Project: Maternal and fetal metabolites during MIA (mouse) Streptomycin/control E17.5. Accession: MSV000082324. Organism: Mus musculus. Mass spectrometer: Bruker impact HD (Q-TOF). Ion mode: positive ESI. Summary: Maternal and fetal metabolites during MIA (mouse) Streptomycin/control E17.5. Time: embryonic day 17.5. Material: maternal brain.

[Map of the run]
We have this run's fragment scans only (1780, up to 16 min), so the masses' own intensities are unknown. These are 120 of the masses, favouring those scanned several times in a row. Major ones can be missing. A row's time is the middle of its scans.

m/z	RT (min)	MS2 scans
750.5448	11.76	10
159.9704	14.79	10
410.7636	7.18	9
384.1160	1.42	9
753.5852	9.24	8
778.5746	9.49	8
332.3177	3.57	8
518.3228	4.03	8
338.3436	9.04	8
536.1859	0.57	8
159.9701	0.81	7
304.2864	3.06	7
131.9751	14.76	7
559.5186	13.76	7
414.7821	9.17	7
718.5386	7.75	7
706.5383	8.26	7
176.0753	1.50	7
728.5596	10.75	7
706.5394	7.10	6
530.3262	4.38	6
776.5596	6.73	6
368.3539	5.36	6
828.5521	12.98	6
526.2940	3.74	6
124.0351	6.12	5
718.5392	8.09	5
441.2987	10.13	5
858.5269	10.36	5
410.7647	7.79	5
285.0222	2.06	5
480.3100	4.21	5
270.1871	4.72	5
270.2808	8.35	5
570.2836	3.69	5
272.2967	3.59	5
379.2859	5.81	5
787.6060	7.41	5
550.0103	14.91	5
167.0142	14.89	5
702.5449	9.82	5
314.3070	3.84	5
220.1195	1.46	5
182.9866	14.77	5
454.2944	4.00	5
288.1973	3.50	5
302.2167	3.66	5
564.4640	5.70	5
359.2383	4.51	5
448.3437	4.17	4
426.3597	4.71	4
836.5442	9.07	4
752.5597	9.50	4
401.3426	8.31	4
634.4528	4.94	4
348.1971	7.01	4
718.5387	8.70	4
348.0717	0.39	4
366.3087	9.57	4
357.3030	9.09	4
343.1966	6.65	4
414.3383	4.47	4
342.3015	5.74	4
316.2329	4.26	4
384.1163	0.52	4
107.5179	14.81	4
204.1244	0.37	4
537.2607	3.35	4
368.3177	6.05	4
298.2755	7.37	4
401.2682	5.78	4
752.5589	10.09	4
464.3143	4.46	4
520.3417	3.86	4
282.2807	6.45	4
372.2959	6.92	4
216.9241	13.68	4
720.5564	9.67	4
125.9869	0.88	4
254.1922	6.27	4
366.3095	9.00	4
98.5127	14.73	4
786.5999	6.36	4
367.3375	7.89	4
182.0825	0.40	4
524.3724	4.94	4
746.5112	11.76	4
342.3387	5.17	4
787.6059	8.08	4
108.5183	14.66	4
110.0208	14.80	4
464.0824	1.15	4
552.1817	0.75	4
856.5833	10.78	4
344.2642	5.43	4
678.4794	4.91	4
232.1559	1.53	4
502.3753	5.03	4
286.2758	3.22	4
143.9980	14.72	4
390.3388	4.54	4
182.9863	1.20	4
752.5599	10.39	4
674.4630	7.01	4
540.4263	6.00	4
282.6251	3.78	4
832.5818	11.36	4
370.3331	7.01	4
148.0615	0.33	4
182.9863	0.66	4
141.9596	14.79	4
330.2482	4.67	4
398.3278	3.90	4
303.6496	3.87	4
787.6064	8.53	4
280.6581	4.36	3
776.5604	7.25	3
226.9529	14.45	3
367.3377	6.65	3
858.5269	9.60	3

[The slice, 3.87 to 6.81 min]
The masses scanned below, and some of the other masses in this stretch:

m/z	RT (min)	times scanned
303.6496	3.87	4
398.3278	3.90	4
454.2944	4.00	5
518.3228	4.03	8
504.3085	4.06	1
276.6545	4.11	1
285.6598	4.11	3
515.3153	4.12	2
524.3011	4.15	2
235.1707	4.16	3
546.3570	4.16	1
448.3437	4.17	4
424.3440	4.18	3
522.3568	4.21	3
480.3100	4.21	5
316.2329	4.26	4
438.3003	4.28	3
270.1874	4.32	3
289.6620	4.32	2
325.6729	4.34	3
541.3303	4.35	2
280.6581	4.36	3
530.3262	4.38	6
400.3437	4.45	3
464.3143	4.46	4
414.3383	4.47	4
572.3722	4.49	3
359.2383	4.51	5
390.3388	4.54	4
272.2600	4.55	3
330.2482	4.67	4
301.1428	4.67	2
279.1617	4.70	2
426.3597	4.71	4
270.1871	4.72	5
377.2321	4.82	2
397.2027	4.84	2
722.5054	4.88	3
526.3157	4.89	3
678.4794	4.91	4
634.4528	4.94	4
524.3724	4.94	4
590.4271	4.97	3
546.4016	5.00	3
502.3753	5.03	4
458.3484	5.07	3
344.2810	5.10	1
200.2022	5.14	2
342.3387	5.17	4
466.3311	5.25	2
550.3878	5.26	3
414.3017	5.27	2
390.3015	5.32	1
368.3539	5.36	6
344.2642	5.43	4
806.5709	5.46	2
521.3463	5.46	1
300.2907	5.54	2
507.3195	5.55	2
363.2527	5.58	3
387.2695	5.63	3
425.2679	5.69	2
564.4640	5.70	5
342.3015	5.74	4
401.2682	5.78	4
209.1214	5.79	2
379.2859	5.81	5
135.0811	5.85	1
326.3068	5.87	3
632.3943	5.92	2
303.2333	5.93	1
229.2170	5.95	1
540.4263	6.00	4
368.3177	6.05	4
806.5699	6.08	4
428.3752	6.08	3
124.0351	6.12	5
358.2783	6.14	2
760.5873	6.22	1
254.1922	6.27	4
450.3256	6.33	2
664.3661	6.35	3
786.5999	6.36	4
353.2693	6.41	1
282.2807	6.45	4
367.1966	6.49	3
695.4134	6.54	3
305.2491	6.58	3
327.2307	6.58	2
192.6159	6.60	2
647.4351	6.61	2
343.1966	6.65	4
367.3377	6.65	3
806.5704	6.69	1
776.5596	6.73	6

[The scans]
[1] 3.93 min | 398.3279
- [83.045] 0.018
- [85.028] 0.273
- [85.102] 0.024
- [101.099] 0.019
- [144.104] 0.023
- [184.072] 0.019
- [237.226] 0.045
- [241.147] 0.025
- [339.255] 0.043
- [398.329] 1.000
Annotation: Ion formula C23H44NO4+; adduct and structure open. Confidence 0.98. Class: Fatty Acyls.
Peak assignments: 398.329 C23H44NO4+ (precursor); 339.255 C20H35O4+ (C3H9N lost); 85.102 C6H13+; 85.028 C4H5O2+

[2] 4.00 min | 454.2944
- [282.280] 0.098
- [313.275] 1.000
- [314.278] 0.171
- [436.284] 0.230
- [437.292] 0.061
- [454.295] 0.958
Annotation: Ion C21H45NO7P+, likely [M+H]+ of C21H44NO7P; structure open. Confidence 0.99. Class: Glycerophospholipids.
Peak assignments: 454.295 C21H45NO7P+ (precursor); 436.284 C21H43NO6P+ (H2O lost); 313.275 C19H37O3+ (C2H8NO4P lost); 282.280 C18H36NO+ (C3H9O6P lost)

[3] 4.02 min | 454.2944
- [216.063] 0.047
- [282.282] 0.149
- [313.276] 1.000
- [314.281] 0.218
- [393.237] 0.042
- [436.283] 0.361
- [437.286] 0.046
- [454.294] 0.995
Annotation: lysophosphatidylethanolamine; LPE 16:0; C21H44NO7P; [M+H]+.
Peak assignments: 454.294 C21H45NO7P+ (precursor); 436.283 C21H43NO6P+ (H2O lost); 313.276 C19H37O3+ (C2H8NO4P lost); 216.063 C5H15NO6P+

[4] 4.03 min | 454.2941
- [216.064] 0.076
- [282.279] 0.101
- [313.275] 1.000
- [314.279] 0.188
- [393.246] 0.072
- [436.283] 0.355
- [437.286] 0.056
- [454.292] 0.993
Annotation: lysophosphatidylethanolamine; LPE 16:0; C21H44NO7P; [M+H]+.
Peak assignments: 454.292 C21H45NO7P+ (precursor); 436.283 C21H43NO6P+ (H2O lost); 313.275 C19H37O3+ (C2H8NO4P lost); 282.279 C18H36NO+ (C3H9O6P lost); 216.064 C5H15NO6P+

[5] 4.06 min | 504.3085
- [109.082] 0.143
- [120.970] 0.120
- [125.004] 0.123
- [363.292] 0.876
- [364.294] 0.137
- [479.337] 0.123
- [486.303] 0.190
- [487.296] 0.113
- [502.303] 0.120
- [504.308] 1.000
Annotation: Ion formula probably C25H47NO7P+.

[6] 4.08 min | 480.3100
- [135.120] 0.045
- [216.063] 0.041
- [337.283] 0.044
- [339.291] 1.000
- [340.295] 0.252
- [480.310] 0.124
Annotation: Fragments are those of a lysophosphatidylethanolamine. Mass fits LPE 18:1, C23H46NO7P, as [M+H]+.
Peak assignments: 480.310 C23H47NO7P+ (precursor); 339.291 C21H39O3+ (C2H8NO4P lost); 216.063 C5H15NO6P+

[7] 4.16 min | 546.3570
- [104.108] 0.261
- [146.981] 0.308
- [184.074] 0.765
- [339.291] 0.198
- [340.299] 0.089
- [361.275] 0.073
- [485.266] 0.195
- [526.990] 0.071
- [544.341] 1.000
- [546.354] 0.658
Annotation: Ion C28H53NO7P+, likely [M+H]+ of C28H52NO7P; structure open.

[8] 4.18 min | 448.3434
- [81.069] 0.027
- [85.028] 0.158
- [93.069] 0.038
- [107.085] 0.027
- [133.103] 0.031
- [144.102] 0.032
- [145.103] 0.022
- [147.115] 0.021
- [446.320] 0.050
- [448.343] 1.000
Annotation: CAR 20:4, C27H45NO4, [M+H]+; acylcarnitine by its class-specific fragments.
Peak assignments: 448.343 C27H46NO4+ (precursor); 144.102 C7H14NO2+; 93.069 C7H9+; 85.028 C4H5O2+; 81.069 C6H9+

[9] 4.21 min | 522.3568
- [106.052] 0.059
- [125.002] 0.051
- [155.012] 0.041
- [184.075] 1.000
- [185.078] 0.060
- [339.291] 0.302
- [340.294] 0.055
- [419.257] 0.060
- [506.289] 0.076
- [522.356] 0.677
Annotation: Ion formula C26H53NO7P+; adduct and structure open. Confidence 1.00.
Peak assignments: 522.356 C26H53NO7P+ (precursor); 419.257 C21H40O6P+ (C5H13NO lost); 339.291 C21H39O3+ (C5H14NO4P lost); 184.075 C5H15NO4P+; 155.012 C3H8O5P+

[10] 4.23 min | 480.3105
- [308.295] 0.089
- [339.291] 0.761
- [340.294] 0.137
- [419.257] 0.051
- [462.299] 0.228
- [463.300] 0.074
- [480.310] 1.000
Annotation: Fragments are those of a lysophosphatidylethanolamine. Mass fits LPE 18:1, C23H46NO7P, as [M+H]+.
Peak assignments: 480.310 C23H47NO7P+ (precursor); 462.299 C23H45NO6P+ (H2O lost); 419.257 C21H40O6P+ (C2H7NO lost); 339.291 C21H39O3+ (C2H8NO4P lost); 308.295 C20H38NO+ (C3H9O6P lost)

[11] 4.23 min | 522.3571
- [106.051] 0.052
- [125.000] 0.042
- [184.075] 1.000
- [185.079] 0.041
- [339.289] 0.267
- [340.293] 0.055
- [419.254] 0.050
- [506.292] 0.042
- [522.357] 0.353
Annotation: Ion formula C26H53NO7P+; adduct and structure open. Confidence 0.97.
Peak assignments: 522.357 C26H53NO7P+ (precursor); 339.289 C21H39O3+ (C5H14NO4P lost); 184.075 C5H15NO4P+; 125.000 C2H6O4P+; 106.051 C3H8NO3+

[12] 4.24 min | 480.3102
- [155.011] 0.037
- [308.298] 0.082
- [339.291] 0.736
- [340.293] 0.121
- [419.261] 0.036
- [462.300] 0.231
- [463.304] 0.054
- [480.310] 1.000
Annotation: LPE 18:1, C23H46NO7P, [M+H]+; lysophosphatidylethanolamine by its class-specific fragments.
Peak assignments: 480.310 C23H47NO7P+ (precursor); 462.300 C23H45NO6P+ (H2O lost); 339.291 C21H39O3+ (C2H8NO4P lost); 155.011 C3H8O5P+

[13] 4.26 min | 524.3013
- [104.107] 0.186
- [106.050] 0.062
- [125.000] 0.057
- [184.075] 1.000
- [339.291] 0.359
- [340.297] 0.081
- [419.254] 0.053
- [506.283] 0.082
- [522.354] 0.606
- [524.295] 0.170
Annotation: Ion C24H47NO9P+, likely [M+H]+ of C24H46NO9P; structure open. Confidence 0.98. Class: Glycerophospholipids.
Peak assignments: 524.295 C24H47NO9P+ (precursor); 339.291 C21H39O3+ (C3H8NO6P lost); 184.075 C5H15NO4P+; 125.000 C2H6O4P+; 106.050 C3H8NO3+; 104.107 C5H14NO+

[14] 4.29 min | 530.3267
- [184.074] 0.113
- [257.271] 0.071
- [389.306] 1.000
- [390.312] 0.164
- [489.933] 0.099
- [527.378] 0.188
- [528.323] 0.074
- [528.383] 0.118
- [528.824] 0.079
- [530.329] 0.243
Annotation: Ion formula probably C27H49NO7P+. Confidence 0.74.
Peak assignments: 530.329 C27H49NO7P+ (precursor); 389.306 C25H41O3+ (C2H8NO4P lost); 184.074 C5H15NO4P+

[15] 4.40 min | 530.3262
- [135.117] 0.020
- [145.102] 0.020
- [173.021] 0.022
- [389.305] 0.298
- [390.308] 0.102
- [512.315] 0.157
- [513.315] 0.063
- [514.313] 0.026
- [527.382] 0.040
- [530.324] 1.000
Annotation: lysophosphatidylethanolamine; LPE 22:4; C27H48NO7P; [M+H]+.
Peak assignments: 530.324 C27H49NO7P+ (precursor); 512.315 C27H47NO6P+ (H2O lost); 389.305 C25H41O3+ (C2H8NO4P lost); 173.021 C3H10O6P+; 145.102 C11H13+; 135.117 C10H15+

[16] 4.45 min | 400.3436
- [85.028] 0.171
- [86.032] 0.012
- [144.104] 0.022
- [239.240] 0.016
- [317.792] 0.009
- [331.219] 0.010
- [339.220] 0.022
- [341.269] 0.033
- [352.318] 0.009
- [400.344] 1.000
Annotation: Ion formula C23H46NO4+; adduct and structure open. Confidence 0.99.
Peak assignments: 400.344 C23H46NO4+ (precursor); 341.269 C20H37O4+ (C3H9N lost); 85.028 C4H5O2+

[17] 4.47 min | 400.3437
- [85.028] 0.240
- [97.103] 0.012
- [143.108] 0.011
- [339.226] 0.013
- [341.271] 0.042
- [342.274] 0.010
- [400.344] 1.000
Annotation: Ion formula C23H46NO4+; adduct and structure open. Confidence 1.00.
Peak assignments: 400.344 C23H46NO4+ (precursor); 341.271 C20H37O4+ (C3H9N lost); 143.108 C8H15O2+; 85.028 C4H5O2+

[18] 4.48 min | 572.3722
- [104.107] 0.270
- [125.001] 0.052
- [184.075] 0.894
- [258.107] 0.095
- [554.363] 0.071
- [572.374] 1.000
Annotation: Lipid: LPC 22:4 (C30H54NO7P, [M+H]+).
Peak assignments: 572.374 C30H55NO7P+ (precursor); 554.363 C30H53NO6P+ (H2O lost); 184.075 C5H15NO4P+; 125.001 C2H6O4P+; 104.107 C5H14NO+

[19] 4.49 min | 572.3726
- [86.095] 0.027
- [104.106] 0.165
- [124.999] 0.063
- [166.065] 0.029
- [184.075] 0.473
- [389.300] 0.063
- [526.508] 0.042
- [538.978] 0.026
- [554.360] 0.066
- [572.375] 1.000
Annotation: [M+H]+ of LPC 22:4, C30H54NO7P (rule-based lipid annotation).
Peak assignments: 572.375 C30H55NO7P+ (precursor); 554.360 C30H53NO6P+ (H2O lost); 184.075 C5H15NO4P+; 166.065 C12H8N+

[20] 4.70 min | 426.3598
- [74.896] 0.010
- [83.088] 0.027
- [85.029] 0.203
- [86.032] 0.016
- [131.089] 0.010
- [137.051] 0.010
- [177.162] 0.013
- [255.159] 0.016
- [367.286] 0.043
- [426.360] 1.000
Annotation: Ion formula C25H48NO4+; adduct and structure open. Confidence 0.95. Class: Fatty Acyls.
Peak assignments: 426.360 C25H48NO4+ (precursor); 367.286 C22H39O4+ (C3H9N lost); 255.159 C14H23O4+ (C11H25N lost); 85.029 C4H5O2+

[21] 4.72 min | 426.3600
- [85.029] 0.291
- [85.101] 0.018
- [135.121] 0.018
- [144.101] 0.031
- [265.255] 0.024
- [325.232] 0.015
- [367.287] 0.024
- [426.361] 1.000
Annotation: Lipid: CAR 18:1 (C25H47NO4, [M+H]+).
Peak assignments: 367.287 C22H39O4+ (C3H9N lost); 265.255 C18H33O+ (C7H15NO3 lost); 85.101 C6H13+; 85.029 C4H5O2+

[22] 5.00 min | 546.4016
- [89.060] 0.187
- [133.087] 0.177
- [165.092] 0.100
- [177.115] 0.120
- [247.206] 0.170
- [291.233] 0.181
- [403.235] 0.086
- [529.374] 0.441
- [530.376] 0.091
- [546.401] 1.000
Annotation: Ion formula C29H56NO8+; adduct and structure open. Confidence 1.00. Class: Benzene and substituted derivatives.
Peak assignments: 546.401 C29H56NO8+ (precursor); 529.374 C29H53O8+ (NH3 lost); 403.235 C20H35O8+ (C9H21N lost); 291.233 C19H31O2+; 247.206 C17H27O+; 177.115 C11H15NO+•; 165.092 C10H13O2+

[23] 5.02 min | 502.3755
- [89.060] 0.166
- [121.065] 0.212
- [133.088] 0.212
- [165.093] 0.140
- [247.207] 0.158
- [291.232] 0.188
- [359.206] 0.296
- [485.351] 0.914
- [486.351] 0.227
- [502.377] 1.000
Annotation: Ion formula C27H52NO7+; adduct and structure open. Confidence 0.90.
Peak assignments: 502.377 C27H52NO7+ (precursor); 485.351 C27H49O7+ (NH3 lost); 359.206 C18H31O7+ (C9H21N lost); 247.207 C17H27O+; 121.065 C8H9O+

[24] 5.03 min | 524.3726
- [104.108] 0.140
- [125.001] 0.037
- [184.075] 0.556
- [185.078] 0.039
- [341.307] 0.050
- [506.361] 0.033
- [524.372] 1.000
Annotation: [M+H]+ of LPC 18:0, C26H54NO7P (rule-based lipid annotation).
Peak assignments: 524.372 C26H55NO7P+ (precursor); 506.361 C26H53NO6P+ (H2O lost); 341.307 C21H41O3+ (C5H14NO4P lost); 125.001 C2H6O4P+; 104.108 C5H14NO+

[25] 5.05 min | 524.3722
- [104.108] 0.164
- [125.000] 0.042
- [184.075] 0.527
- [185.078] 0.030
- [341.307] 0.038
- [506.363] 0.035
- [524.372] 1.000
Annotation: LPC 18:0, C26H54NO7P, [M+H]+; lysophosphatidylcholine by its class-specific fragments.
Peak assignments: 524.372 C26H55NO7P+ (precursor); 506.363 C26H53NO6P+ (H2O lost); 341.307 C21H41O3+ (C5H14NO4P lost); 125.000 C2H6O4P+; 104.108 C5H14NO+

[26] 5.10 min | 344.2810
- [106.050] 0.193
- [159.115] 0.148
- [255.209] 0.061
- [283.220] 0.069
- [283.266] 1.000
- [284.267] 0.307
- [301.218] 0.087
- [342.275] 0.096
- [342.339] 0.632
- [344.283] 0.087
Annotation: Ion formula probably C19H38NO4+. A better scan would help confirm this. Much of the strong signal is not assigned to this ion.

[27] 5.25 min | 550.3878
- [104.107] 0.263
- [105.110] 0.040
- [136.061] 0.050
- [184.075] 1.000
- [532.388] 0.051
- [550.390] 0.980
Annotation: [M+H]+ of LPC 20:1, C28H56NO7P (rule-based lipid annotation).
Peak assignments: 550.390 C28H57NO7P+ (precursor); 184.075 C5H15NO4P+; 136.061 C4H10NO4+; 104.107 C5H14NO+

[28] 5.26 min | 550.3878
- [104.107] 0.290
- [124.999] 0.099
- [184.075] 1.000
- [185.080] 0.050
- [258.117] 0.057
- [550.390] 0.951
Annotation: Lipid LPC 20:1 (C28H56NO7P, [M+H]+); chains and positions are not fixed. Confidence 0.96.
Peak assignments: 550.390 C28H57NO7P+ (precursor); 184.075 C12H10NO+; 124.999 C2H6O4P+; 104.107 C5H14NO+

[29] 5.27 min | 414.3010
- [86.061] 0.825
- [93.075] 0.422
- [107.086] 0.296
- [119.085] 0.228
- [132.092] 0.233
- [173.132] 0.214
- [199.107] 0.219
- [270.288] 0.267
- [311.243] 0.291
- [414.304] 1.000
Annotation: Ion formula probably C26H40NO3+.

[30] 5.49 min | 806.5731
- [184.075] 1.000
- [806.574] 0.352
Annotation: Level 3: PC 38:6 | C46H80NO8P | [M+H]+.
Peak assignments: 806.574 C46H81NO8P+ (precursor); 184.075 C5H15NO4P+

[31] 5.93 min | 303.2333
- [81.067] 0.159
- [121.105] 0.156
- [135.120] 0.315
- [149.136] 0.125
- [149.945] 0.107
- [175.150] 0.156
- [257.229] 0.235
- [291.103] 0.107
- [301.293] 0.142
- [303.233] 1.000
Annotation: Losses from the precursor: CH2O2 to 257.229. No formula scored well. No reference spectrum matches.

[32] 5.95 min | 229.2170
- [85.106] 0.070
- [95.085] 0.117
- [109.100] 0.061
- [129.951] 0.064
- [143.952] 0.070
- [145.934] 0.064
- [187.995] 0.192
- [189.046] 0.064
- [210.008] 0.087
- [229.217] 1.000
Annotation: No formula scored well. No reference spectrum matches.

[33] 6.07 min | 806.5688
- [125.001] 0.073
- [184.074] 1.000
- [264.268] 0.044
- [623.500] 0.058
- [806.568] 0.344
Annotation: [M+H]+ of PC 38:6, C46H80NO8P (rule-based lipid annotation).
Peak assignments: 806.568 C46H81NO8P+ (precursor); 623.500 C34H72O7P+ (C12H9NO lost); 264.268 C18H34N+; 184.074 C5H15NO4P+; 125.001 C2H6O4P+

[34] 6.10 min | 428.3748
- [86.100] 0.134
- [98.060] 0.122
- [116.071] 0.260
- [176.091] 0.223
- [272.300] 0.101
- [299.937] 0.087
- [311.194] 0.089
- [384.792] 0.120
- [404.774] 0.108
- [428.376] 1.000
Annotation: Ion formula probably C25H50NO4+.

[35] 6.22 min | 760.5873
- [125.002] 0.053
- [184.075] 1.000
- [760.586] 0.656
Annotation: Ion formula C42H83NO8P+; adduct and structure open. A better scan would help confirm this.

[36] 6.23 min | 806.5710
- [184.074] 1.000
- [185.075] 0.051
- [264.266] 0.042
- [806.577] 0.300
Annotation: Lipid: PC 38:6 (C46H80NO8P, [M+H]+).
Peak assignments: 806.577 C46H81NO8P+ (precursor); 184.074 C5H15NO4P+

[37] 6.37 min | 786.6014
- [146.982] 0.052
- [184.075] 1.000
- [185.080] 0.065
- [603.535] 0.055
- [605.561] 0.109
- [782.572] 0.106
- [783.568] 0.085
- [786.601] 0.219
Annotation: Ion formula C44H85NO8P+; adduct and structure open. Confidence 1.00. Class: Glycerophospholipids.
Peak assignments: 786.601 C44H85NO8P+ (precursor); 603.535 C39H71O4+ (C5H14NO4P lost); 184.075 C5H15NO4P+

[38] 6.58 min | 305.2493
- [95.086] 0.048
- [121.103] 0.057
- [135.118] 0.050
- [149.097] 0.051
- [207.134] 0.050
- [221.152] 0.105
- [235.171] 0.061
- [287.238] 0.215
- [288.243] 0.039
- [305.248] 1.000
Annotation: Ion formula C20H33O2+; adduct and structure open. Confidence 0.98.
Peak assignments: 305.248 C20H33O2+ (precursor); 287.238 C20H31O+ (H2O lost); 235.171 C15H23O2+ (C5H10 lost); 149.097 C10H13O+ (C10H20O lost); 135.118 C10H15+ (C10H18O2 lost); 95.086 C7H11+

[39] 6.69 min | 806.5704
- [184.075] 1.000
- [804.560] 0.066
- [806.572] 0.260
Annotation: Lipid: PC 38:6 (C46H80NO8P, [M+H]+).
Peak assignments: 806.572 C46H81NO8P+ (precursor); 184.075 C5H15NO4P+

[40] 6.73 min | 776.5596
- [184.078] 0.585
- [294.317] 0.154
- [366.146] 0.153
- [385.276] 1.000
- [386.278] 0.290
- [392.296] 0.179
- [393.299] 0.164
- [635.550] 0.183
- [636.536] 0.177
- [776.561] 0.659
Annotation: Ion formula C45H79NO7P+; adduct and structure open. Confidence 0.99.
Peak assignments: 776.561 C45H79NO7P+ (precursor); 393.299 C24H41O4+; 392.296 C27H38NO+; 385.276 C25H37O3+; 366.146 C18H25NO5P+; 294.317 C20H40N+

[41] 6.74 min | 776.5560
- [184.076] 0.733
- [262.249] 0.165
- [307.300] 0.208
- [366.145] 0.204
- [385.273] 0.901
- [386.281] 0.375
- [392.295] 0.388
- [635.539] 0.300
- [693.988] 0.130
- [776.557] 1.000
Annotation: Ion formula probably C45H79NO7P+. Confidence 0.74.
Peak assignments: 776.557 C45H79NO7P+ (precursor); 386.281 C21H41NO3P+; 307.300 C21H39O+; 184.076 C12H10NO+

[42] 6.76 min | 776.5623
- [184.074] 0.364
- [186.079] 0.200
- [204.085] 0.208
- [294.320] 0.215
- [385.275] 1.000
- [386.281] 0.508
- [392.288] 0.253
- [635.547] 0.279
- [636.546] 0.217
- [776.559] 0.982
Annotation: Ion formula C45H79NO7P+; adduct and structure open. Confidence 0.96.
Peak assignments: 776.559 C45H79NO7P+ (precursor); 386.281 C21H41NO3P+; 385.275 C25H37O3+; 184.074 C5H15NO4P+

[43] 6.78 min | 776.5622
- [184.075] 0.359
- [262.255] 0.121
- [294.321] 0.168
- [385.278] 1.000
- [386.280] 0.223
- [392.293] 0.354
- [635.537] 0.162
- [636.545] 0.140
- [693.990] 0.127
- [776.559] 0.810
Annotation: Ion formula C45H79NO7P+; adduct and structure open. Confidence 0.98.
Peak assignments: 776.559 C45H79NO7P+ (precursor); 392.293 C20H43NO4P+; 385.278 C28H35N+•; 262.255 C18H32N+; 184.075 C12H10NO+

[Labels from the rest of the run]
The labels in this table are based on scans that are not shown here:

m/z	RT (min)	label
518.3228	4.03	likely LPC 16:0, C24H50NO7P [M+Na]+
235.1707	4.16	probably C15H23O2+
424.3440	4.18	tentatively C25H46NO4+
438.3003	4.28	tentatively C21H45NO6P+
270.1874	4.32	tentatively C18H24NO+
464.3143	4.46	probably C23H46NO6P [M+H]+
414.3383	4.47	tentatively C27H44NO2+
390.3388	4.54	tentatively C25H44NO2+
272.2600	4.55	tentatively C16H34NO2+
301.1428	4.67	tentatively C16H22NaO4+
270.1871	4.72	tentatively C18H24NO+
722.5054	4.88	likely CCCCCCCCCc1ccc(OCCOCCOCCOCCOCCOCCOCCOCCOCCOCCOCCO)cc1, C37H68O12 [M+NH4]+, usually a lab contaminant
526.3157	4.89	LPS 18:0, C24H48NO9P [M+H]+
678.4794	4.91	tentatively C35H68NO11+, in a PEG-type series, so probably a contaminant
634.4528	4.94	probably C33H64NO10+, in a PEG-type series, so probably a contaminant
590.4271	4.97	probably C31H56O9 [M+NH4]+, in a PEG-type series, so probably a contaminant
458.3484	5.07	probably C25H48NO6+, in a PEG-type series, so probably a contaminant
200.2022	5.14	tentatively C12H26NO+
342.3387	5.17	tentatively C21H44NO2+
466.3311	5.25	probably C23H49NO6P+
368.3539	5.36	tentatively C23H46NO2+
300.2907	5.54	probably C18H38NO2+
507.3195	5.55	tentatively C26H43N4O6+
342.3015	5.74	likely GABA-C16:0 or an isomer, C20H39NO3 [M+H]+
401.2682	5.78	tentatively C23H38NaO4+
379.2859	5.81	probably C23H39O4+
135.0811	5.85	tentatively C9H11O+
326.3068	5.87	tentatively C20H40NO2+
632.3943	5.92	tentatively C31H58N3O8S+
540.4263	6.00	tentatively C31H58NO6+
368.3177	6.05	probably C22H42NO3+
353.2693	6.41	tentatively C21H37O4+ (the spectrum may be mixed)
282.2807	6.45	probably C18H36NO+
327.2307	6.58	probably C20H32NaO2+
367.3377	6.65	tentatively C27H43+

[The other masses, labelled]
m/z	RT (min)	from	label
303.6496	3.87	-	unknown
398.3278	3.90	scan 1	C23H44NO4+
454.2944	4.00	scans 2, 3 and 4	LPE 16:0, C21H44NO7P [M+H]+
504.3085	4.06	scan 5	tentatively C25H47NO7P+
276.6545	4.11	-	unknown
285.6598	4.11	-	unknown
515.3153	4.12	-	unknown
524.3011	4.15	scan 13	probably C24H46NO9P [M+H]+
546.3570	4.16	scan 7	probably C28H52NO7P [M+H]+
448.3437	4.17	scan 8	CAR 20:4, C27H45NO4 [M+H]+
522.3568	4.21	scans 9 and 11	C26H53NO7P+
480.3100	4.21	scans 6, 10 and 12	LPE 18:1, C23H46NO7P [M+H]+
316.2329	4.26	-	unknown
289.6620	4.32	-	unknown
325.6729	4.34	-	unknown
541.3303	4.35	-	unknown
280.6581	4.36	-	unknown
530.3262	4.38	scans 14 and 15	LPE 22:4, C27H48NO7P [M+H]+
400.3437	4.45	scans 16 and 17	C23H46NO4+
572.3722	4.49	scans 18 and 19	LPC 22:4, C30H54NO7P [M+H]+
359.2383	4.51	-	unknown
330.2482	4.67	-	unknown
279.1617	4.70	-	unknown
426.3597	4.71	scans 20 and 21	CAR 18:1, C25H47NO4 [M+H]+
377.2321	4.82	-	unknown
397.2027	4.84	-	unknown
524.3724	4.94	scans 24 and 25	LPC 18:0, C26H54NO7P [M+H]+
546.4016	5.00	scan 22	C29H56NO8+, in a PEG-type series, so probably a contaminant
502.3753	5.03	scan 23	C27H52NO7+, in a PEG-type series, so probably a contaminant
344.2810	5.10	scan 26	tentatively C19H38NO4+ (the spectrum may be mixed)
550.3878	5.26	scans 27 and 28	LPC 20:1, C28H56NO7P [M+H]+
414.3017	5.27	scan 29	tentatively C26H40NO3+
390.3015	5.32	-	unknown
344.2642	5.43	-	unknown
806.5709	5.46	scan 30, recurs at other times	PC 38:6, C46H80NO8P [M+H]+ (perhaps background, or a peak's tail)
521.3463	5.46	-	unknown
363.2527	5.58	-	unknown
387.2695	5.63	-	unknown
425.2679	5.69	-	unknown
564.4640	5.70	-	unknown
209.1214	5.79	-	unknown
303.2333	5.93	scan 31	unknown
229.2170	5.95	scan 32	unknown
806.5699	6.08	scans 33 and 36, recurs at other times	PC 38:6, C46H80NO8P [M+H]+ (perhaps background, or a peak's tail)
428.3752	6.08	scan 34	tentatively C25H50NO4+
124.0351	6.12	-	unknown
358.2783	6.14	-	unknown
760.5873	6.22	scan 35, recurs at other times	probably C42H83NO8P+ (perhaps background, or a peak's tail)
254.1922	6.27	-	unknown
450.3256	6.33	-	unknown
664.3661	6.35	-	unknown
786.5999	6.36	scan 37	C44H85NO8P+
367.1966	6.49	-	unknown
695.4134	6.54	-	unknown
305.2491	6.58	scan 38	C20H33O2+
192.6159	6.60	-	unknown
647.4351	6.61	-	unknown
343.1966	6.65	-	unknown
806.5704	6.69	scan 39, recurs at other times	PC 38:6, C46H80NO8P [M+H]+ (perhaps background, or a peak's tail)
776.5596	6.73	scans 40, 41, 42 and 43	C45H79NO7P+